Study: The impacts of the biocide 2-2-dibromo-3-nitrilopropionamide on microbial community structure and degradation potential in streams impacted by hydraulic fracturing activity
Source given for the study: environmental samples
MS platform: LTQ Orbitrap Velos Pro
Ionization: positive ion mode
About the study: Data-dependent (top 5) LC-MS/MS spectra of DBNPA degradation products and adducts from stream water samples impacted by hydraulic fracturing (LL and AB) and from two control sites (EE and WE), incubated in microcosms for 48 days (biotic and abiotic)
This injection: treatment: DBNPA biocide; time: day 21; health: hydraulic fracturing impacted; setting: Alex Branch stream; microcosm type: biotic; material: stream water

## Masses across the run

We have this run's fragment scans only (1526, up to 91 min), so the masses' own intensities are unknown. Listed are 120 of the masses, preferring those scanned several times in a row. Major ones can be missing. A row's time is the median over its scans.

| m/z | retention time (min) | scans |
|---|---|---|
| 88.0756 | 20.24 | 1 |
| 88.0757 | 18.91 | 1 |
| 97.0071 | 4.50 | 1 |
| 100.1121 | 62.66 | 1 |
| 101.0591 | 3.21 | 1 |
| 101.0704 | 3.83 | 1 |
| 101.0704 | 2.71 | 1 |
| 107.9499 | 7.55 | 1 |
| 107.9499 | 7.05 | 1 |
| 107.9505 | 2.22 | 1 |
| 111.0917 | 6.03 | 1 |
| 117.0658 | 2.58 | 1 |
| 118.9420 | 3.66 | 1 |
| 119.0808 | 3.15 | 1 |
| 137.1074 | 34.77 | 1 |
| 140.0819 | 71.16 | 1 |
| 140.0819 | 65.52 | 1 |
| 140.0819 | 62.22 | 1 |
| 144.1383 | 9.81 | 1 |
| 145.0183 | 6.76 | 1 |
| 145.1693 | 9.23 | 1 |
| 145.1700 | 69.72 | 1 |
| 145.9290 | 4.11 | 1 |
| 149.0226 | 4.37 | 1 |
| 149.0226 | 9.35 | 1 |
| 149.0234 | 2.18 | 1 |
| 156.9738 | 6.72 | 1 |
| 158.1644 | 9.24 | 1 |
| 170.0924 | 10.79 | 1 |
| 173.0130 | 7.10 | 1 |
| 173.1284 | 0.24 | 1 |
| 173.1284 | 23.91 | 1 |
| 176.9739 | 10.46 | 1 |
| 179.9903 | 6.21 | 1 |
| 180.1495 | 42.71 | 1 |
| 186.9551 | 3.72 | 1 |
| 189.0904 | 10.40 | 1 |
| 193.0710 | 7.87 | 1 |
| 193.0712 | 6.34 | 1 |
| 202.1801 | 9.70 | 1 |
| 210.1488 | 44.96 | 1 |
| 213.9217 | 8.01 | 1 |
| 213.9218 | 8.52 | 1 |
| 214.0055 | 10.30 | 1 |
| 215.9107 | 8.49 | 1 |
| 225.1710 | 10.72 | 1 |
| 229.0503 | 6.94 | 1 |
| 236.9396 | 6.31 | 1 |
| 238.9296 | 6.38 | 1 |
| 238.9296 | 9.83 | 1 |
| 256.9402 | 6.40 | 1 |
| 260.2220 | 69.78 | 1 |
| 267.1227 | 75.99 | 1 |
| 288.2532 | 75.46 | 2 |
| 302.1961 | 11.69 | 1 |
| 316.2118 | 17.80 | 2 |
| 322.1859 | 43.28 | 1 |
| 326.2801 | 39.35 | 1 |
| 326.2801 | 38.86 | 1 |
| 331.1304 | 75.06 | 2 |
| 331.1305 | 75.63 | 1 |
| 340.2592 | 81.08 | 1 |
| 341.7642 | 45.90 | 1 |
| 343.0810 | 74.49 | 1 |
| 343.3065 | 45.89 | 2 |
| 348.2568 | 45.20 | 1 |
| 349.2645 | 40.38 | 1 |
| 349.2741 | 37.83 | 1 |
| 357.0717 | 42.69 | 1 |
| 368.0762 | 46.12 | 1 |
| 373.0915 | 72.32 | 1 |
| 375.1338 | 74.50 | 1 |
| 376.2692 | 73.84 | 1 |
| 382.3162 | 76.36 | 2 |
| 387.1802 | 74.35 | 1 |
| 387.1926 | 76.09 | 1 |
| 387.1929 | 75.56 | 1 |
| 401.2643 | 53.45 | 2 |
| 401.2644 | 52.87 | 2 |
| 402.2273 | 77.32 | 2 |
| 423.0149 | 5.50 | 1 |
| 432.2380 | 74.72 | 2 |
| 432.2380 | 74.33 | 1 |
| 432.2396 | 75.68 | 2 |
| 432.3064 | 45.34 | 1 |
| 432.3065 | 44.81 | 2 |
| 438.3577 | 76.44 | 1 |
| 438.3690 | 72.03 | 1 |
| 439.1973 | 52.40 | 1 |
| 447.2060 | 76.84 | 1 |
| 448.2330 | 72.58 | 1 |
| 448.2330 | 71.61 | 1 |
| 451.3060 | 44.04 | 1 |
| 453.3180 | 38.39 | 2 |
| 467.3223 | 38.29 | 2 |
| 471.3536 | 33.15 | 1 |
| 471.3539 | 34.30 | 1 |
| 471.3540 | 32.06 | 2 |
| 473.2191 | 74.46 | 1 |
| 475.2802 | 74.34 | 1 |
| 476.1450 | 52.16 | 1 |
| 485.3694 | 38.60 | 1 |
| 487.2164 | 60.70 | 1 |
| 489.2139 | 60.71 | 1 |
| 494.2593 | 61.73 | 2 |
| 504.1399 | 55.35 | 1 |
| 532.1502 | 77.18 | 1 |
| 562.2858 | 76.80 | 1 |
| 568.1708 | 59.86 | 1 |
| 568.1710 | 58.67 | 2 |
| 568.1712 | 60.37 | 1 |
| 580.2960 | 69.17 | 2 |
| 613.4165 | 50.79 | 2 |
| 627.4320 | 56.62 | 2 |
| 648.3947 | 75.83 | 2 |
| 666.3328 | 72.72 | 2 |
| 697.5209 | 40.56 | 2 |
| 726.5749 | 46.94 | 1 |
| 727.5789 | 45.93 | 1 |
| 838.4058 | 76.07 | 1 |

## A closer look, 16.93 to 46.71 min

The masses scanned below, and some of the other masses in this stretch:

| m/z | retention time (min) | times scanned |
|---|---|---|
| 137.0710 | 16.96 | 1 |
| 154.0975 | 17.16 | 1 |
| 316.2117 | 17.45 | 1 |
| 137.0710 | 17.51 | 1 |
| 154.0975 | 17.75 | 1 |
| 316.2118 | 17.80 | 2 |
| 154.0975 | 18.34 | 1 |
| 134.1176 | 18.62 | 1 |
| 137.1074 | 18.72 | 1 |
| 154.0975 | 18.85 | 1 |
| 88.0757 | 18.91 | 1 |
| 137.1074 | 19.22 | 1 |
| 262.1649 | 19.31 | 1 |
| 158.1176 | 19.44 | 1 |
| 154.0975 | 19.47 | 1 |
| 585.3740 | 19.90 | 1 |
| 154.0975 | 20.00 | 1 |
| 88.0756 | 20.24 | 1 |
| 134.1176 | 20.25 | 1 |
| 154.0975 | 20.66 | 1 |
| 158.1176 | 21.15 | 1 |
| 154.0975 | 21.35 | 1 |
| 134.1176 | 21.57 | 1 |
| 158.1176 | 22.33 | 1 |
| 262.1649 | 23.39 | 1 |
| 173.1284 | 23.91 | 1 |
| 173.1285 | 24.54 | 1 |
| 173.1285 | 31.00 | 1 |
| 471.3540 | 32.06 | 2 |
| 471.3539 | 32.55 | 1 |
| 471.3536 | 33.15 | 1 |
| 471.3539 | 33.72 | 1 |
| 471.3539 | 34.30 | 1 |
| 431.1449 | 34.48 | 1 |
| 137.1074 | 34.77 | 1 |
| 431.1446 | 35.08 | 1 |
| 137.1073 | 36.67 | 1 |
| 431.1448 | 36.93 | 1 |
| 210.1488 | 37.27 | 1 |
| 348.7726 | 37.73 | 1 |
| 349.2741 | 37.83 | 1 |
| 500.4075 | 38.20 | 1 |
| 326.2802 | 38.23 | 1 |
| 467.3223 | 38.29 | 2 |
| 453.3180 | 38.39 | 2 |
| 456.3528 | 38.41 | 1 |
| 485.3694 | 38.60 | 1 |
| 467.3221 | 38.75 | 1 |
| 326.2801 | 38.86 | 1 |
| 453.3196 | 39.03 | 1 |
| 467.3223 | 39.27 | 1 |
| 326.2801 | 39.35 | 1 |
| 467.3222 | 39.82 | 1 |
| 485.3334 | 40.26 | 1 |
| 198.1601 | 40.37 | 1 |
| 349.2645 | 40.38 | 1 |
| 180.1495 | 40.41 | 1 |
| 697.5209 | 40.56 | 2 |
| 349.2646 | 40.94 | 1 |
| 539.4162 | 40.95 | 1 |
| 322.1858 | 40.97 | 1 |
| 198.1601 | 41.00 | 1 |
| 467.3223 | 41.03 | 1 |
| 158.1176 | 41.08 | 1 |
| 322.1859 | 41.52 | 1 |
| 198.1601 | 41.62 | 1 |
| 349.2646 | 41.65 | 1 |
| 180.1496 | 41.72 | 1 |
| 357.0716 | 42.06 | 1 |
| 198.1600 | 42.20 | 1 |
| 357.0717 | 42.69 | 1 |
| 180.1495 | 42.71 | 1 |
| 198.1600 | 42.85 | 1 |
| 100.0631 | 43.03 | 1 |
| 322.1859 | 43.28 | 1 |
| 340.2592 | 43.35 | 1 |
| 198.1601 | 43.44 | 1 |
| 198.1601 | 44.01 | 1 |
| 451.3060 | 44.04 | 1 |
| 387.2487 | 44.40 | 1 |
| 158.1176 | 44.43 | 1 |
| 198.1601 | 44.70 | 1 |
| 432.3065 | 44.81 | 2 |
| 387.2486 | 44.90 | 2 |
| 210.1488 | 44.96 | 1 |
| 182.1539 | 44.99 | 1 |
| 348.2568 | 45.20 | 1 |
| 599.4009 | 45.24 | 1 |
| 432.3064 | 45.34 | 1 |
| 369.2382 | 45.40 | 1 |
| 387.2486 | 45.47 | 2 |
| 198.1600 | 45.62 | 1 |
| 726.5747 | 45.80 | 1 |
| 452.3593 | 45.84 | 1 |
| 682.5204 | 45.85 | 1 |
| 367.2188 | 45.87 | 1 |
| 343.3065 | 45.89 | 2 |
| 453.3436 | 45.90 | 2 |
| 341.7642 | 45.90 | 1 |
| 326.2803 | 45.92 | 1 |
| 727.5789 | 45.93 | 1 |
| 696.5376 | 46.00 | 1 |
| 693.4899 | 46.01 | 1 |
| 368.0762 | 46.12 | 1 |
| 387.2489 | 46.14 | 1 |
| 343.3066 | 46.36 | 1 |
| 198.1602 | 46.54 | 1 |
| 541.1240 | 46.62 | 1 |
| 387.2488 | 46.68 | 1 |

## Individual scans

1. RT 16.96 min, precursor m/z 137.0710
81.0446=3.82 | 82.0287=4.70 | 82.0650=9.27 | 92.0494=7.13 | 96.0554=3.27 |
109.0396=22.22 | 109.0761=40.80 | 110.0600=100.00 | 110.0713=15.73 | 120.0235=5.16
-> Composition C7H9N2O+; not identified further.
Peak assignments:
82.0287 C4H4NO+ (loss of C3H5N)
82.0650 C5H8N+ (loss of C2HNO)
92.0494 C6H6N+ (loss of CH3NO)
109.0396 C5H5N2O+ (loss of C2H4)
109.0761 C6H9N2+ (loss of CO)
110.0600 C6H8NO+ (loss of HCN)

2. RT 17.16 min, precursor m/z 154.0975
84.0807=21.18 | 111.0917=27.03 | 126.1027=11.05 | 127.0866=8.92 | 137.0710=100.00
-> Composition C7H12N3O+; not identified further.
Peak assignments:
84.0807 C5H10N+ (loss of C2H2N2O)
111.0917 C6H11N2+ (loss of HNCO)
126.1027 C6H12N3+ (loss of CO)
127.0866 C6H11N2O+ (loss of HCN)
137.0710 C7H9N2O+ (loss of NH3)

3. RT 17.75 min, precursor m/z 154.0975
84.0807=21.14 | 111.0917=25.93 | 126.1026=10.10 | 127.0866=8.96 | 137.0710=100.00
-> Composition C7H12N3O+; not identified further.
Peak assignments:
84.0807 C5H10N+ (loss of C2H2N2O)
111.0917 C6H11N2+ (loss of HNCO)
126.1026 C6H12N3+ (loss of CO)
127.0866 C6H11N2O+ (loss of HCN)
137.0710 C7H9N2O+ (loss of NH3)

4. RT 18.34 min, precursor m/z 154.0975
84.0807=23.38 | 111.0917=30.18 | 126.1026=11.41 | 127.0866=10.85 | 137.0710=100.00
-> Composition C7H12N3O+; not identified further.
Peak assignments:
84.0807 C5H10N+ (loss of C2H2N2O)
111.0917 C6H11N2+ (loss of HNCO)
126.1026 C6H12N3+ (loss of CO)
127.0866 C6H11N2O+ (loss of HCN)
137.0710 C7H9N2O+ (loss of NH3)

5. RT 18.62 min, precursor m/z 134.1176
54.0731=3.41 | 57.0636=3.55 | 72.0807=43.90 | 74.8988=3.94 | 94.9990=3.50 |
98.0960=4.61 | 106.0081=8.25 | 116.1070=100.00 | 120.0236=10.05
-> C6H16NO2+; most likely C6H15NO2 as [M+H]+. No structure assigned. Class: Organonitrogen compounds.
Peak assignments:
72.0807 C4H10N+ (loss of C2H6O2)
98.0960 C6H12N+ (loss of 2 H2O)
116.1070 C6H14NO+ (loss of H2O)

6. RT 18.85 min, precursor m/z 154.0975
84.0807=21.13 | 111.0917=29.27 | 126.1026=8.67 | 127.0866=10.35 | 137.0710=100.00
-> Composition C7H12N3O+; not identified further.
Peak assignments:
84.0807 C5H10N+ (loss of C2H2N2O)
111.0917 C6H11N2+ (loss of HNCO)
126.1026 C6H12N3+ (loss of CO)
127.0866 C6H11N2O+ (loss of HCN)
137.0710 C7H9N2O+ (loss of NH3)

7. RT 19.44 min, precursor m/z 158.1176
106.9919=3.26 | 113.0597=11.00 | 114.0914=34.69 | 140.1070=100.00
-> C8H16NO2+; most likely C8H15NO2 as [M+H]+. No structure assigned.
Peak assignments:
113.0597 C6H9O2+ (loss of C2H7N)
114.0914 C6H12NO+ (loss of C2H4O)
140.1070 C8H14NO+ (loss of H2O)

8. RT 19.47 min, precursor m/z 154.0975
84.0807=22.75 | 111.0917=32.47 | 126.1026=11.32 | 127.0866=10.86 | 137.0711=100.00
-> Composition C7H12N3O+; not identified further.
Peak assignments:
84.0807 C5H10N+ (loss of C2H2N2O)
111.0917 C6H11N2+ (loss of HNCO)
126.1026 C6H12N3+ (loss of CO)
127.0866 C6H11N2O+ (loss of HCN)
137.0711 C7H9N2O+ (loss of NH3)

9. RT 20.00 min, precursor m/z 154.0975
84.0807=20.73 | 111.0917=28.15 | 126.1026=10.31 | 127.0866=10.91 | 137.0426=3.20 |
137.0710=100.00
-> Composition C7H12N3O+; not identified further.
Peak assignments:
84.0807 C5H10N+ (loss of C2H2N2O)
111.0917 C6H11N2+ (loss of HNCO)
126.1026 C6H12N3+ (loss of CO)
127.0866 C6H11N2O+ (loss of HCN)
137.0710 C7H9N2O+ (loss of NH3)

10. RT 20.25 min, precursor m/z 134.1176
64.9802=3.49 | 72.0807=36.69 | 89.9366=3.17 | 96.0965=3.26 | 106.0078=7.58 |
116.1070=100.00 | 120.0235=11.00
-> C6H16NO2+; most likely C6H15NO2 as [M+H]+. No structure assigned. Class: Organonitrogen compounds.
Peak assignments:
72.0807 C4H10N+ (loss of C2H6O2)
116.1070 C6H14NO+ (loss of H2O)

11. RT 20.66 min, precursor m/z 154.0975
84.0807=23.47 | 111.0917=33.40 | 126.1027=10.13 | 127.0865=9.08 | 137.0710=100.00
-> Composition C7H12N3O+; not identified further.
Peak assignments:
84.0807 C5H10N+ (loss of C2H2N2O)
111.0917 C6H11N2+ (loss of HNCO)
126.1027 C6H12N3+ (loss of CO)
127.0865 C6H11N2O+ (loss of HCN)
137.0710 C7H9N2O+ (loss of NH3)

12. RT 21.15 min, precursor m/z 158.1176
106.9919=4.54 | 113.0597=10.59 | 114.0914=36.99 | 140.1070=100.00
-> C8H16NO2+; most likely C8H15NO2 as [M+H]+. No structure assigned.
Peak assignments:
113.0597 C6H9O2+ (loss of C2H7N)
114.0914 C6H12NO+ (loss of C2H4O)
140.1070 C8H14NO+ (loss of H2O)

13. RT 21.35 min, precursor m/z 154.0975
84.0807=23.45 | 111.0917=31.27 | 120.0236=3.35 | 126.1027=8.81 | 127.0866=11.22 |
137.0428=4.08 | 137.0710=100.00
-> Composition C7H12N3O+; not identified further.
Peak assignments:
84.0807 C5H10N+ (loss of C2H2N2O)
111.0917 C6H11N2+ (loss of HNCO)
126.1027 C6H12N3+ (loss of CO)
127.0866 C6H11N2O+ (loss of HCN)
137.0710 C7H9N2O+ (loss of NH3)

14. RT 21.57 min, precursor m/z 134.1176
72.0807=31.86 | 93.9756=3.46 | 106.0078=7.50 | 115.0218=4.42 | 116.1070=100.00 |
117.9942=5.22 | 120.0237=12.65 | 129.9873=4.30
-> C6H16NO2+; most likely C6H15NO2 as [M+H]+. No structure assigned. Class: Organonitrogen compounds.
Peak assignments:
72.0807 C4H10N+ (loss of C2H6O2)
116.1070 C6H14NO+ (loss of H2O)

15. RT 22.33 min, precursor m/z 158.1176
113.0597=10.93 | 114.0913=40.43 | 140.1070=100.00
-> C8H16NO2+; most likely C8H15NO2 as [M+H]+. No structure assigned.
Peak assignments:
113.0597 C6H9O2+ (loss of C2H7N)
114.0913 C6H12NO+ (loss of C2H4O)
140.1070 C8H14NO+ (loss of H2O)

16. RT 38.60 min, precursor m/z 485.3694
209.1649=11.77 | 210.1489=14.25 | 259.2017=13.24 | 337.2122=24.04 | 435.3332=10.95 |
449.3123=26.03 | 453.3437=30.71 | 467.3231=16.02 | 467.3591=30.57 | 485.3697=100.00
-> C25H49N4O5+; most likely C25H48N4O5 as [M+H]+. No structure assigned.
Peak assignments:
209.1649 C12H21N2O+
210.1489 C12H20NO2+
259.2017 C13H27N2O3+
435.3332 C24H43N4O3+
453.3437 C24H45N4O4+ (loss of CH4O)
467.3591 C25H47N4O4+ (loss of H2O)
485.3697 precursor

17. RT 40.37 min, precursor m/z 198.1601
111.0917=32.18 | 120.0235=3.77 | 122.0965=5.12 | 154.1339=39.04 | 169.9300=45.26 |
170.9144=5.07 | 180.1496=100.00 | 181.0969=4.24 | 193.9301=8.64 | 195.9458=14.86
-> Composition C10H20N3O+; not identified further.
Peak assignments:
111.0917 C6H11N2+ (loss of C4H9NO)
122.0965 C8H12N+ (loss of C2H8N2O)
154.1339 C8H16N3+ (loss of C2H4O)
180.1496 C10H18N3+ (loss of H2O)

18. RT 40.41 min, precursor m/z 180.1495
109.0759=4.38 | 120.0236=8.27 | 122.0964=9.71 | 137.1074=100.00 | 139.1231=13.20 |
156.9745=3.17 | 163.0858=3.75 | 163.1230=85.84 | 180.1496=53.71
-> Composition C10H18N3+; not identified further.
Peak assignments:
109.0759 C6H9N2+ (loss of C4H9N)
122.0964 C8H12N+ (loss of C2H6N2)
137.1074 C8H13N2+ (loss of C2H5N)
139.1231 C8H15N2+ (loss of C2H3N)
163.1230 C10H15N2+ (loss of NH3)
180.1496 precursor

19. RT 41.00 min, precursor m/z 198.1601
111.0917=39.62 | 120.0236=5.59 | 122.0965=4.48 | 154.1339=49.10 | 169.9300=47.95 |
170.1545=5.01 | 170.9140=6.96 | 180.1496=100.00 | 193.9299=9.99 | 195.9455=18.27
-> Composition C10H20N3O+; not identified further.
Peak assignments:
111.0917 C6H11N2+ (loss of C4H9NO)
122.0965 C8H12N+ (loss of C2H8N2O)
154.1339 C8H16N3+ (loss of C2H4O)
180.1496 C10H18N3+ (loss of H2O)

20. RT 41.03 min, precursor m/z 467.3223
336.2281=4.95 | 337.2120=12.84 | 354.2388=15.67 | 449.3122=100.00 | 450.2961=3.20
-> Composition C24H43N4O5+; not identified further.
Peak assignments:
336.2281 C18H30N3O3+
337.2120 C18H29N2O4+
354.2388 C18H32N3O4+
449.3122 C24H41N4O4+ (loss of H2O)

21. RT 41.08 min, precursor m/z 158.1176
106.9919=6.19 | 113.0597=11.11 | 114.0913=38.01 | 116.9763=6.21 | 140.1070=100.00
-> C8H16NO2+; most likely C8H15NO2 as [M+H]+. No structure assigned.
Peak assignments:
113.0597 C6H9O2+ (loss of C2H7N)
114.0913 C6H12NO+ (loss of C2H4O)
140.1070 C8H14NO+ (loss of H2O)

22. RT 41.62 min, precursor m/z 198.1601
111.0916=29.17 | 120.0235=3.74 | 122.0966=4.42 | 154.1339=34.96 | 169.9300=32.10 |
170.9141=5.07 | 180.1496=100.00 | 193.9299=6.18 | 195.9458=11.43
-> Composition C10H20N3O+; not identified further.
Peak assignments:
111.0916 C6H11N2+ (loss of C4H9NO)
122.0966 C8H12N+ (loss of C2H8N2O)
154.1339 C8H16N3+ (loss of C2H4O)
180.1496 C10H18N3+ (loss of H2O)

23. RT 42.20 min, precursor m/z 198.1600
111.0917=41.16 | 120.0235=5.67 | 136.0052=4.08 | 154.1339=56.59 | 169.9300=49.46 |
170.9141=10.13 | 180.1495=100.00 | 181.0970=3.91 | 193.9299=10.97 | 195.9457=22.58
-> Composition C10H20N3O+; not identified further.
Peak assignments:
111.0917 C6H11N2+ (loss of C4H9NO)
154.1339 C8H16N3+ (loss of C2H4O)
180.1495 C10H18N3+ (loss of H2O)

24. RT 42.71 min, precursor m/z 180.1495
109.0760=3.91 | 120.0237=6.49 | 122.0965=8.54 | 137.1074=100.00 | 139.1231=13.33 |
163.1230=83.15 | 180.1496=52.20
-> C10H18N3+; most likely C10H17N3 as [M+H]+. No structure assigned.
Peak assignments:
122.0965 C8H12N+ (loss of C2H6N2)
137.1074 C8H13N2+ (loss of C2H5N)
139.1231 C8H15N2+ (loss of C2H3N)
163.1230 C10H15N2+ (loss of NH3)
180.1496 precursor

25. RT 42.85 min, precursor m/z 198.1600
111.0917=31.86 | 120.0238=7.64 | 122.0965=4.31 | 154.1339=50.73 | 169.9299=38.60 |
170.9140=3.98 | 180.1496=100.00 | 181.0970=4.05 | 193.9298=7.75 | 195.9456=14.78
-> Composition C10H20N3O+; not identified further.
Peak assignments:
111.0917 C6H11N2+ (loss of C4H9NO)
122.0965 C8H12N+ (loss of C2H8N2O)
154.1339 C8H16N3+ (loss of C2H4O)
180.1496 C10H18N3+ (loss of H2O)

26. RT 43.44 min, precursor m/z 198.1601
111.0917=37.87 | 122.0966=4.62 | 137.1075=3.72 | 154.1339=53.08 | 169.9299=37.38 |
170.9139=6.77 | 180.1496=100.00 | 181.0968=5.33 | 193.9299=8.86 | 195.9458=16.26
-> Composition C10H20N3O+; not identified further.
Peak assignments:
111.0917 C6H11N2+ (loss of C4H9NO)
122.0966 C8H12N+ (loss of C2H8N2O)
154.1339 C8H16N3+ (loss of C2H4O)
180.1496 C10H18N3+ (loss of H2O)

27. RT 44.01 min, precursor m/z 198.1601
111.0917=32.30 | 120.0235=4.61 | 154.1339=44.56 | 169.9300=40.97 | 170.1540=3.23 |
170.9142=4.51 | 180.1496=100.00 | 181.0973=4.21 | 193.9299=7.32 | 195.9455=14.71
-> Composition C10H20N3O+; not identified further.
Peak assignments:
111.0917 C6H11N2+ (loss of C4H9NO)
154.1339 C8H16N3+ (loss of C2H4O)
180.1496 C10H18N3+ (loss of H2O)

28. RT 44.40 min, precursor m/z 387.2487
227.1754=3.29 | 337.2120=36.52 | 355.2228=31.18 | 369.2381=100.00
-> C19H35N2O6+; most likely C19H34N2O6 as [M+H]+. No structure assigned.
Ranked candidates for C19H34N2O6 [M+H]+:
COC(=O)CCCCC(=O)NCCCCCCNC(=O)CCCCC(=O)O (in silico), p=0.14
other, p=0.86
Peak assignments:
337.2120 C18H29N2O4+
355.2228 C18H31N2O5+ (loss of CH4O)
369.2381 C19H33N2O5+ (loss of H2O)

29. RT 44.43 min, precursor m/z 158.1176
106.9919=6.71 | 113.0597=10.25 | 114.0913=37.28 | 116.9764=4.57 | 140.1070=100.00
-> C8H16NO2+; most likely C8H15NO2 as [M+H]+. No structure assigned.
Peak assignments:
113.0597 C6H9O2+ (loss of C2H7N)
114.0913 C6H12NO+ (loss of C2H4O)
140.1070 C8H14NO+ (loss of H2O)

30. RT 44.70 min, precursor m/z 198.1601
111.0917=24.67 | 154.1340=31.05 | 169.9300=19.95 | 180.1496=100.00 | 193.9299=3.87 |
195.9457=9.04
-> Composition C10H20N3O+; not identified further.
Peak assignments:
111.0917 C6H11N2+ (loss of C4H9NO)
154.1340 C8H16N3+ (loss of C2H4O)
180.1496 C10H18N3+ (loss of H2O)

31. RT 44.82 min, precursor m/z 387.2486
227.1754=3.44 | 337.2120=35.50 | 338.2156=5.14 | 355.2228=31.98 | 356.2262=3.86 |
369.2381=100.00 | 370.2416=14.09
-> C19H35N2O6+; most likely C19H34N2O6 as [M+H]+. No structure assigned.
Ranked candidates for C19H34N2O6 [M+H]+:
COC(=O)CCCCC(=O)NCCCCCCNC(=O)CCCCC(=O)O (in silico), p=0.14
other, p=0.86
Peak assignments:
337.2120 C18H29N2O4+
355.2228 C18H31N2O5+ (loss of CH4O)
369.2381 C19H33N2O5+ (loss of H2O)

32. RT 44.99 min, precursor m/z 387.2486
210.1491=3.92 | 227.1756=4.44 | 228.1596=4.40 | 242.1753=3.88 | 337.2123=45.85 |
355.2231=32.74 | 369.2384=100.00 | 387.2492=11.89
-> C19H35N2O6+; most likely C19H34N2O6 as [M+H]+. No structure assigned.
Ranked candidates for C19H34N2O6 [M+H]+:
COC(=O)CCCCC(=O)NCCCCCCNC(=O)CCCCC(=O)O (in silico), p=0.14
other, p=0.86
Peak assignments:
227.1756 C12H23N2O2+
228.1596 C12H22NO3+
337.2123 C18H29N2O4+
355.2231 C18H31N2O5+ (loss of CH4O)
369.2384 C19H33N2O5+ (loss of H2O)
387.2492 precursor

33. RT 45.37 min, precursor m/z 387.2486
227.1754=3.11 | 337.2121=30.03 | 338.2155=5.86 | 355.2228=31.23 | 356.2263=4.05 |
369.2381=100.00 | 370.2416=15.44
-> C19H35N2O6+; most likely C19H34N2O6 as [M+H]+. No structure assigned.
Ranked candidates for C19H34N2O6 [M+H]+:
COC(=O)CCCCC(=O)NCCCCCCNC(=O)CCCCC(=O)O (in silico), p=0.14
other, p=0.86
Peak assignments:
337.2121 C18H29N2O4+
355.2228 C18H31N2O5+ (loss of CH4O)
369.2381 C19H33N2O5+ (loss of H2O)

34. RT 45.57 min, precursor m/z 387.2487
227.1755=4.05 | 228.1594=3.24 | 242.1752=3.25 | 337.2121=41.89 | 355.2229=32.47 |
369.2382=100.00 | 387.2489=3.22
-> C19H35N2O6+; most likely C19H34N2O6 as [M+H]+. No structure assigned.
Ranked candidates for C19H34N2O6 [M+H]+:
COC(=O)CCCCC(=O)NCCCCCCNC(=O)CCCCC(=O)O (in silico), p=0.14
other, p=0.86
Peak assignments:
227.1755 C12H23N2O2+
337.2121 C18H29N2O4+
355.2229 C18H31N2O5+ (loss of CH4O)
369.2382 C19H33N2O5+ (loss of H2O)
387.2489 precursor

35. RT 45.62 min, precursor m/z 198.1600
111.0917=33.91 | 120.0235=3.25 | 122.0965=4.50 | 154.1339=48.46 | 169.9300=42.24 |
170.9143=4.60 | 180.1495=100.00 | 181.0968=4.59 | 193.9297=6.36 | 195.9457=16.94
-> Composition C10H20N3O+; not identified further.
Peak assignments:
111.0917 C6H11N2+ (loss of C4H9NO)
122.0965 C8H12N+ (loss of C2H8N2O)
154.1339 C8H16N3+ (loss of C2H4O)
180.1495 C10H18N3+ (loss of H2O)

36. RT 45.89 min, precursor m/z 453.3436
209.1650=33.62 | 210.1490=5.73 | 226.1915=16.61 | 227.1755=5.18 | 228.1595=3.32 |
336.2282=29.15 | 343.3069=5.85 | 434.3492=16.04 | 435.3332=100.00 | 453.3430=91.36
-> Composition C24H45N4O4+; not identified further. Class: Lactams.
Peak assignments:
209.1650 C12H21N2O+
210.1490 C12H20NO2+
226.1915 C12H24N3O+
227.1755 C12H23N2O2+
336.2282 C18H30N3O3+
343.3069 C18H39N4O2+
435.3332 C24H43N4O3+ (loss of H2O)
453.3430 precursor

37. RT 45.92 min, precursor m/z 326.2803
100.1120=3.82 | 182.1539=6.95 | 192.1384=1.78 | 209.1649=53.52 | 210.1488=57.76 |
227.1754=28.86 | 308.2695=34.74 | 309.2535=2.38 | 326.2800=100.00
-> Composition C18H36N3O2+; not identified further.
Ranked candidates for C18H35N3O2 [M+H]+:
O=C1CCCCC(=O)NCCCCCCNCCCCCCN1 (in silico), p=0.14
other, p=0.86
Peak assignments:
100.1120 C6H14N+
182.1539 C11H20NO+
209.1649 C12H21N2O+
210.1488 C12H20NO2+
227.1754 C12H23N2O2+ (loss of C6H13N)
308.2695 C18H34N3O+ (loss of H2O)
309.2535 C18H33N2O2+ (loss of NH3)
326.2800 precursor

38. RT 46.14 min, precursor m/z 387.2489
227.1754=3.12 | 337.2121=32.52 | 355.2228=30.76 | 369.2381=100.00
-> C19H35N2O6+; most likely C19H34N2O6 as [M+H]+. No structure assigned.
Ranked candidates for C19H34N2O6 [M+H]+:
COC(=O)CCCCC(=O)NCCCCCCNC(=O)CCCCC(=O)O (in silico), p=0.14
other, p=0.86
Peak assignments:
337.2121 C18H29N2O4+
355.2228 C18H31N2O5+ (loss of CH4O)
369.2381 C19H33N2O5+ (loss of H2O)

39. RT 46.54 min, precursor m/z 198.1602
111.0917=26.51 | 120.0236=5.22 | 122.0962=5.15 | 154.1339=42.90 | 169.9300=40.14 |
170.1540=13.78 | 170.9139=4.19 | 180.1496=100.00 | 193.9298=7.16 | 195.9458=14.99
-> Composition C10H20N3O+; not identified further.
Peak assignments:
111.0917 C6H11N2+ (loss of C4H9NO)
122.0962 C8H12N+ (loss of C2H8N2O)
154.1339 C8H16N3+ (loss of C2H4O)
180.1496 C10H18N3+ (loss of H2O)

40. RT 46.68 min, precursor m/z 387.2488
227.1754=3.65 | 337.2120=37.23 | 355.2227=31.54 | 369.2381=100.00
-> C19H35N2O6+; most likely C19H34N2O6 as [M+H]+. No structure assigned.
Ranked candidates for C19H34N2O6 [M+H]+:
COC(=O)CCCCC(=O)NCCCCCCNC(=O)CCCCC(=O)O (in silico), p=0.14
other, p=0.86
Peak assignments:
337.2120 C18H29N2O4+
355.2227 C18H31N2O5+ (loss of CH4O)
369.2381 C19H33N2O5+ (loss of H2O)

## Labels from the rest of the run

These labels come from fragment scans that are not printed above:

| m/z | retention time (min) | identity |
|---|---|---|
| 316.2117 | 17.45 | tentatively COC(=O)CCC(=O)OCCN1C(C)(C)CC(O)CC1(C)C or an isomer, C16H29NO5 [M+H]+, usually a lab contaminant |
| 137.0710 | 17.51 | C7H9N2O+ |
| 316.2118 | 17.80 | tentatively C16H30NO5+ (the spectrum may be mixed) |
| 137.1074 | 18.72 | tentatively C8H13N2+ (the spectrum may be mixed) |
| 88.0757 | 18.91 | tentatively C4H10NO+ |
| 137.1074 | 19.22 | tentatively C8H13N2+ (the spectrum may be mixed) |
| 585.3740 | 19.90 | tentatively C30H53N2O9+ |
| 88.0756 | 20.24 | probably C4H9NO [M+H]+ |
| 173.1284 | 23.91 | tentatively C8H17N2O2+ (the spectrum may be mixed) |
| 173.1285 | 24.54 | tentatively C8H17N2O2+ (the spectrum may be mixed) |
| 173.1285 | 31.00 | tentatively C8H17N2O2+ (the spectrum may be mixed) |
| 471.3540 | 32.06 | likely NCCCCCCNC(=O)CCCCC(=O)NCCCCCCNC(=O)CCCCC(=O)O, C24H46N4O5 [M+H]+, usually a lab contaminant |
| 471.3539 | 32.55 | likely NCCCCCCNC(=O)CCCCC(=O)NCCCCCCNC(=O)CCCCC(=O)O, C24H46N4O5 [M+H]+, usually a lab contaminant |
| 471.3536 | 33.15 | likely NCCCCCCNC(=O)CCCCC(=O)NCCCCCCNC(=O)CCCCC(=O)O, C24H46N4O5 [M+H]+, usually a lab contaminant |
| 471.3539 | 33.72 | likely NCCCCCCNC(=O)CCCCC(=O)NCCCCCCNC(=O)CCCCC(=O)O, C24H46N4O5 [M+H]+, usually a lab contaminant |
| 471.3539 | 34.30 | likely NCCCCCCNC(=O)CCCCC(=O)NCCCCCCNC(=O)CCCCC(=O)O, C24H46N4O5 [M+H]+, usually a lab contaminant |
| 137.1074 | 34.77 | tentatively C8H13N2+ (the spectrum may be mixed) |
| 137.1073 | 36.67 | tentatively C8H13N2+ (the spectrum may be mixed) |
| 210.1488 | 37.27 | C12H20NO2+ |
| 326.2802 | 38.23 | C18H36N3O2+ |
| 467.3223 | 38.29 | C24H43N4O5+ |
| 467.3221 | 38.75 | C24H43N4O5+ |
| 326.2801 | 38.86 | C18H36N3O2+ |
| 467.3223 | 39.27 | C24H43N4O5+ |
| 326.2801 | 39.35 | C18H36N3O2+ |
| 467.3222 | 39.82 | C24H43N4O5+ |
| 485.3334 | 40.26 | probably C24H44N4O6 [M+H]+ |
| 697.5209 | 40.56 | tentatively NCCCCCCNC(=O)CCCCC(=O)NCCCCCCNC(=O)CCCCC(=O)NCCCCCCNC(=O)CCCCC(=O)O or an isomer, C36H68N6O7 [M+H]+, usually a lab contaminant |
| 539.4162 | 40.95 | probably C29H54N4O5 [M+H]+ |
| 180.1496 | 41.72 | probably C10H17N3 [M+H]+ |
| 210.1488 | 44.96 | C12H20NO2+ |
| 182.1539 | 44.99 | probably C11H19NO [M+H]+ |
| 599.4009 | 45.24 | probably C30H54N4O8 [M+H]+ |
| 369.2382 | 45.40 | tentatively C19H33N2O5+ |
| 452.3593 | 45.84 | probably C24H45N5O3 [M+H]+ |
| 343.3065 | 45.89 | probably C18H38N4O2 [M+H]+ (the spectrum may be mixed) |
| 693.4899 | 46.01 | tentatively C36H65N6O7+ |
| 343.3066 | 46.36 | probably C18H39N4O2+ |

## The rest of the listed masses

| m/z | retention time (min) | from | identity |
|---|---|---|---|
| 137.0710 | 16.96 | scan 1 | C7H9N2O+ |
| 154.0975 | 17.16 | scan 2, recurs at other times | C7H12N3O+ (perhaps background, or a peak's tail) |
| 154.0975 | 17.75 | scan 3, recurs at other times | C7H12N3O+ (perhaps background, or a peak's tail) |
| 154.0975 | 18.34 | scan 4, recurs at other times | C7H12N3O+ (perhaps background, or a peak's tail) |
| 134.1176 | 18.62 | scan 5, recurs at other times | probably C6H15NO2 [M+H]+ (perhaps background, or a peak's tail) |
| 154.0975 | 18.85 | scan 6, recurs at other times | C7H12N3O+ (perhaps background, or a peak's tail) |
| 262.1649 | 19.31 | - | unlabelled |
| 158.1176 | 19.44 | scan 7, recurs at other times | probably C8H15NO2 [M+H]+ (perhaps background, or a peak's tail) |
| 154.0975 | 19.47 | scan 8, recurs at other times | C7H12N3O+ (perhaps background, or a peak's tail) |
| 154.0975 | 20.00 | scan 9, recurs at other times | C7H12N3O+ (perhaps background, or a peak's tail) |
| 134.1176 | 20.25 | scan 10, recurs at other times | probably C6H15NO2 [M+H]+ (perhaps background, or a peak's tail) |
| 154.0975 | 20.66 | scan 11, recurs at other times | C7H12N3O+ (perhaps background, or a peak's tail) |
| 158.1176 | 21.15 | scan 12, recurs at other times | probably C8H15NO2 [M+H]+ (perhaps background, or a peak's tail) |
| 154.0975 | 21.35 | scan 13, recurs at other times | C7H12N3O+ (perhaps background, or a peak's tail) |
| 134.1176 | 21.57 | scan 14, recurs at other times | probably C6H15NO2 [M+H]+ (perhaps background, or a peak's tail) |
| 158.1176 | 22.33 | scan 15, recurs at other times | probably C8H15NO2 [M+H]+ (perhaps background, or a peak's tail) |
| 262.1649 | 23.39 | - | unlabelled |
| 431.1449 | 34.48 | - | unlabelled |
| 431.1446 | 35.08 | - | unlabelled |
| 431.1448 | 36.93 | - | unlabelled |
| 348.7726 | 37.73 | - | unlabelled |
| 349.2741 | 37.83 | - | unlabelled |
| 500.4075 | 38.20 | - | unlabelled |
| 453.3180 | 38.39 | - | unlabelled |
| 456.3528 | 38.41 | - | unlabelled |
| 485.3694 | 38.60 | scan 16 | probably C25H48N4O5 [M+H]+ |
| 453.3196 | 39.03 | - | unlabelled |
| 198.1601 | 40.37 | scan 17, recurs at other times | C10H20N3O+ (perhaps background, or a peak's tail) |
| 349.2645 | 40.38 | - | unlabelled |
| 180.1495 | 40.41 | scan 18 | C10H18N3+ |
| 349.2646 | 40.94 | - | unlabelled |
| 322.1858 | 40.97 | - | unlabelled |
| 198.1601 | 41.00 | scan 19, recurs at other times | C10H20N3O+ (perhaps background, or a peak's tail) |
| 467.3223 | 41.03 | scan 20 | C24H43N4O5+ |
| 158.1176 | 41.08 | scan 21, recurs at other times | probably C8H15NO2 [M+H]+ (perhaps background, or a peak's tail) |
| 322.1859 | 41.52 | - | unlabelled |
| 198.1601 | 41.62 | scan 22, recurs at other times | C10H20N3O+ (perhaps background, or a peak's tail) |
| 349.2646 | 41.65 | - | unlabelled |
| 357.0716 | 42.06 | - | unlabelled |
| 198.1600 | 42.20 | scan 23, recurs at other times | C10H20N3O+ (perhaps background, or a peak's tail) |
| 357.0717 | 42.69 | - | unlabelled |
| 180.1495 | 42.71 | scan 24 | probably C10H17N3 [M+H]+ |
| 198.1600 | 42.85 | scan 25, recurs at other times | C10H20N3O+ (perhaps background, or a peak's tail) |
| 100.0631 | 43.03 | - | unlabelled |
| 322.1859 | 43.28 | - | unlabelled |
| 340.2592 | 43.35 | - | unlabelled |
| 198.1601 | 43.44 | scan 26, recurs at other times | C10H20N3O+ (perhaps background, or a peak's tail) |
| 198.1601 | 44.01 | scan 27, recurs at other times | C10H20N3O+ (perhaps background, or a peak's tail) |
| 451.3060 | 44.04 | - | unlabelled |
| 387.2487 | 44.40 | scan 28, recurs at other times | probably C19H34N2O6 [M+H]+ (perhaps background, or a peak's tail) |
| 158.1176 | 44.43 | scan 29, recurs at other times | probably C8H15NO2 [M+H]+ (perhaps background, or a peak's tail) |
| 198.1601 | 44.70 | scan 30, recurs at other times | C10H20N3O+ (perhaps background, or a peak's tail) |
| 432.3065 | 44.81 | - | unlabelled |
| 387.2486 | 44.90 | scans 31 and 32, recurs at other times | probably C19H34N2O6 [M+H]+ (perhaps background, or a peak's tail) |
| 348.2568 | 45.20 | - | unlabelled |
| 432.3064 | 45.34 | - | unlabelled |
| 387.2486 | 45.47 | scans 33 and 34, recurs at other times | probably C19H34N2O6 [M+H]+ (perhaps background, or a peak's tail) |
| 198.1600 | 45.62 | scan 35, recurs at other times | C10H20N3O+ (perhaps background, or a peak's tail) |
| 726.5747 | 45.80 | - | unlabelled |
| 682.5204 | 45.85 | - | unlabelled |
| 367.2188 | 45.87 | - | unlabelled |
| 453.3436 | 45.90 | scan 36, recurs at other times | C24H45N4O4+ (perhaps background, or a peak's tail) |
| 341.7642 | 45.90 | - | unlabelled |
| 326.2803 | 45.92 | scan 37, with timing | probably [M+H-NH3]+ of the molecule that gives 343.3065 (C18H38N4O2) |
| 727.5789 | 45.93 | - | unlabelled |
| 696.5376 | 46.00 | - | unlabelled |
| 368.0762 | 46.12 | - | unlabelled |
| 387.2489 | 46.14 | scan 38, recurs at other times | probably C19H34N2O6 [M+H]+ (perhaps background, or a peak's tail) |
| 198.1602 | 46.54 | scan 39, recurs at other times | C10H20N3O+ (perhaps background, or a peak's tail) |
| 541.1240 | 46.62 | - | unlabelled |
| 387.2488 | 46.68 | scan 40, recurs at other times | probably C19H34N2O6 [M+H]+ (perhaps background, or a peak's tail) |

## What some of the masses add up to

- At 45.89 min, 2 masses probably come from one molecule, C18H38N4O2: 343.3065 [M+H]+ and 326.2803 [M+H-NH3]+.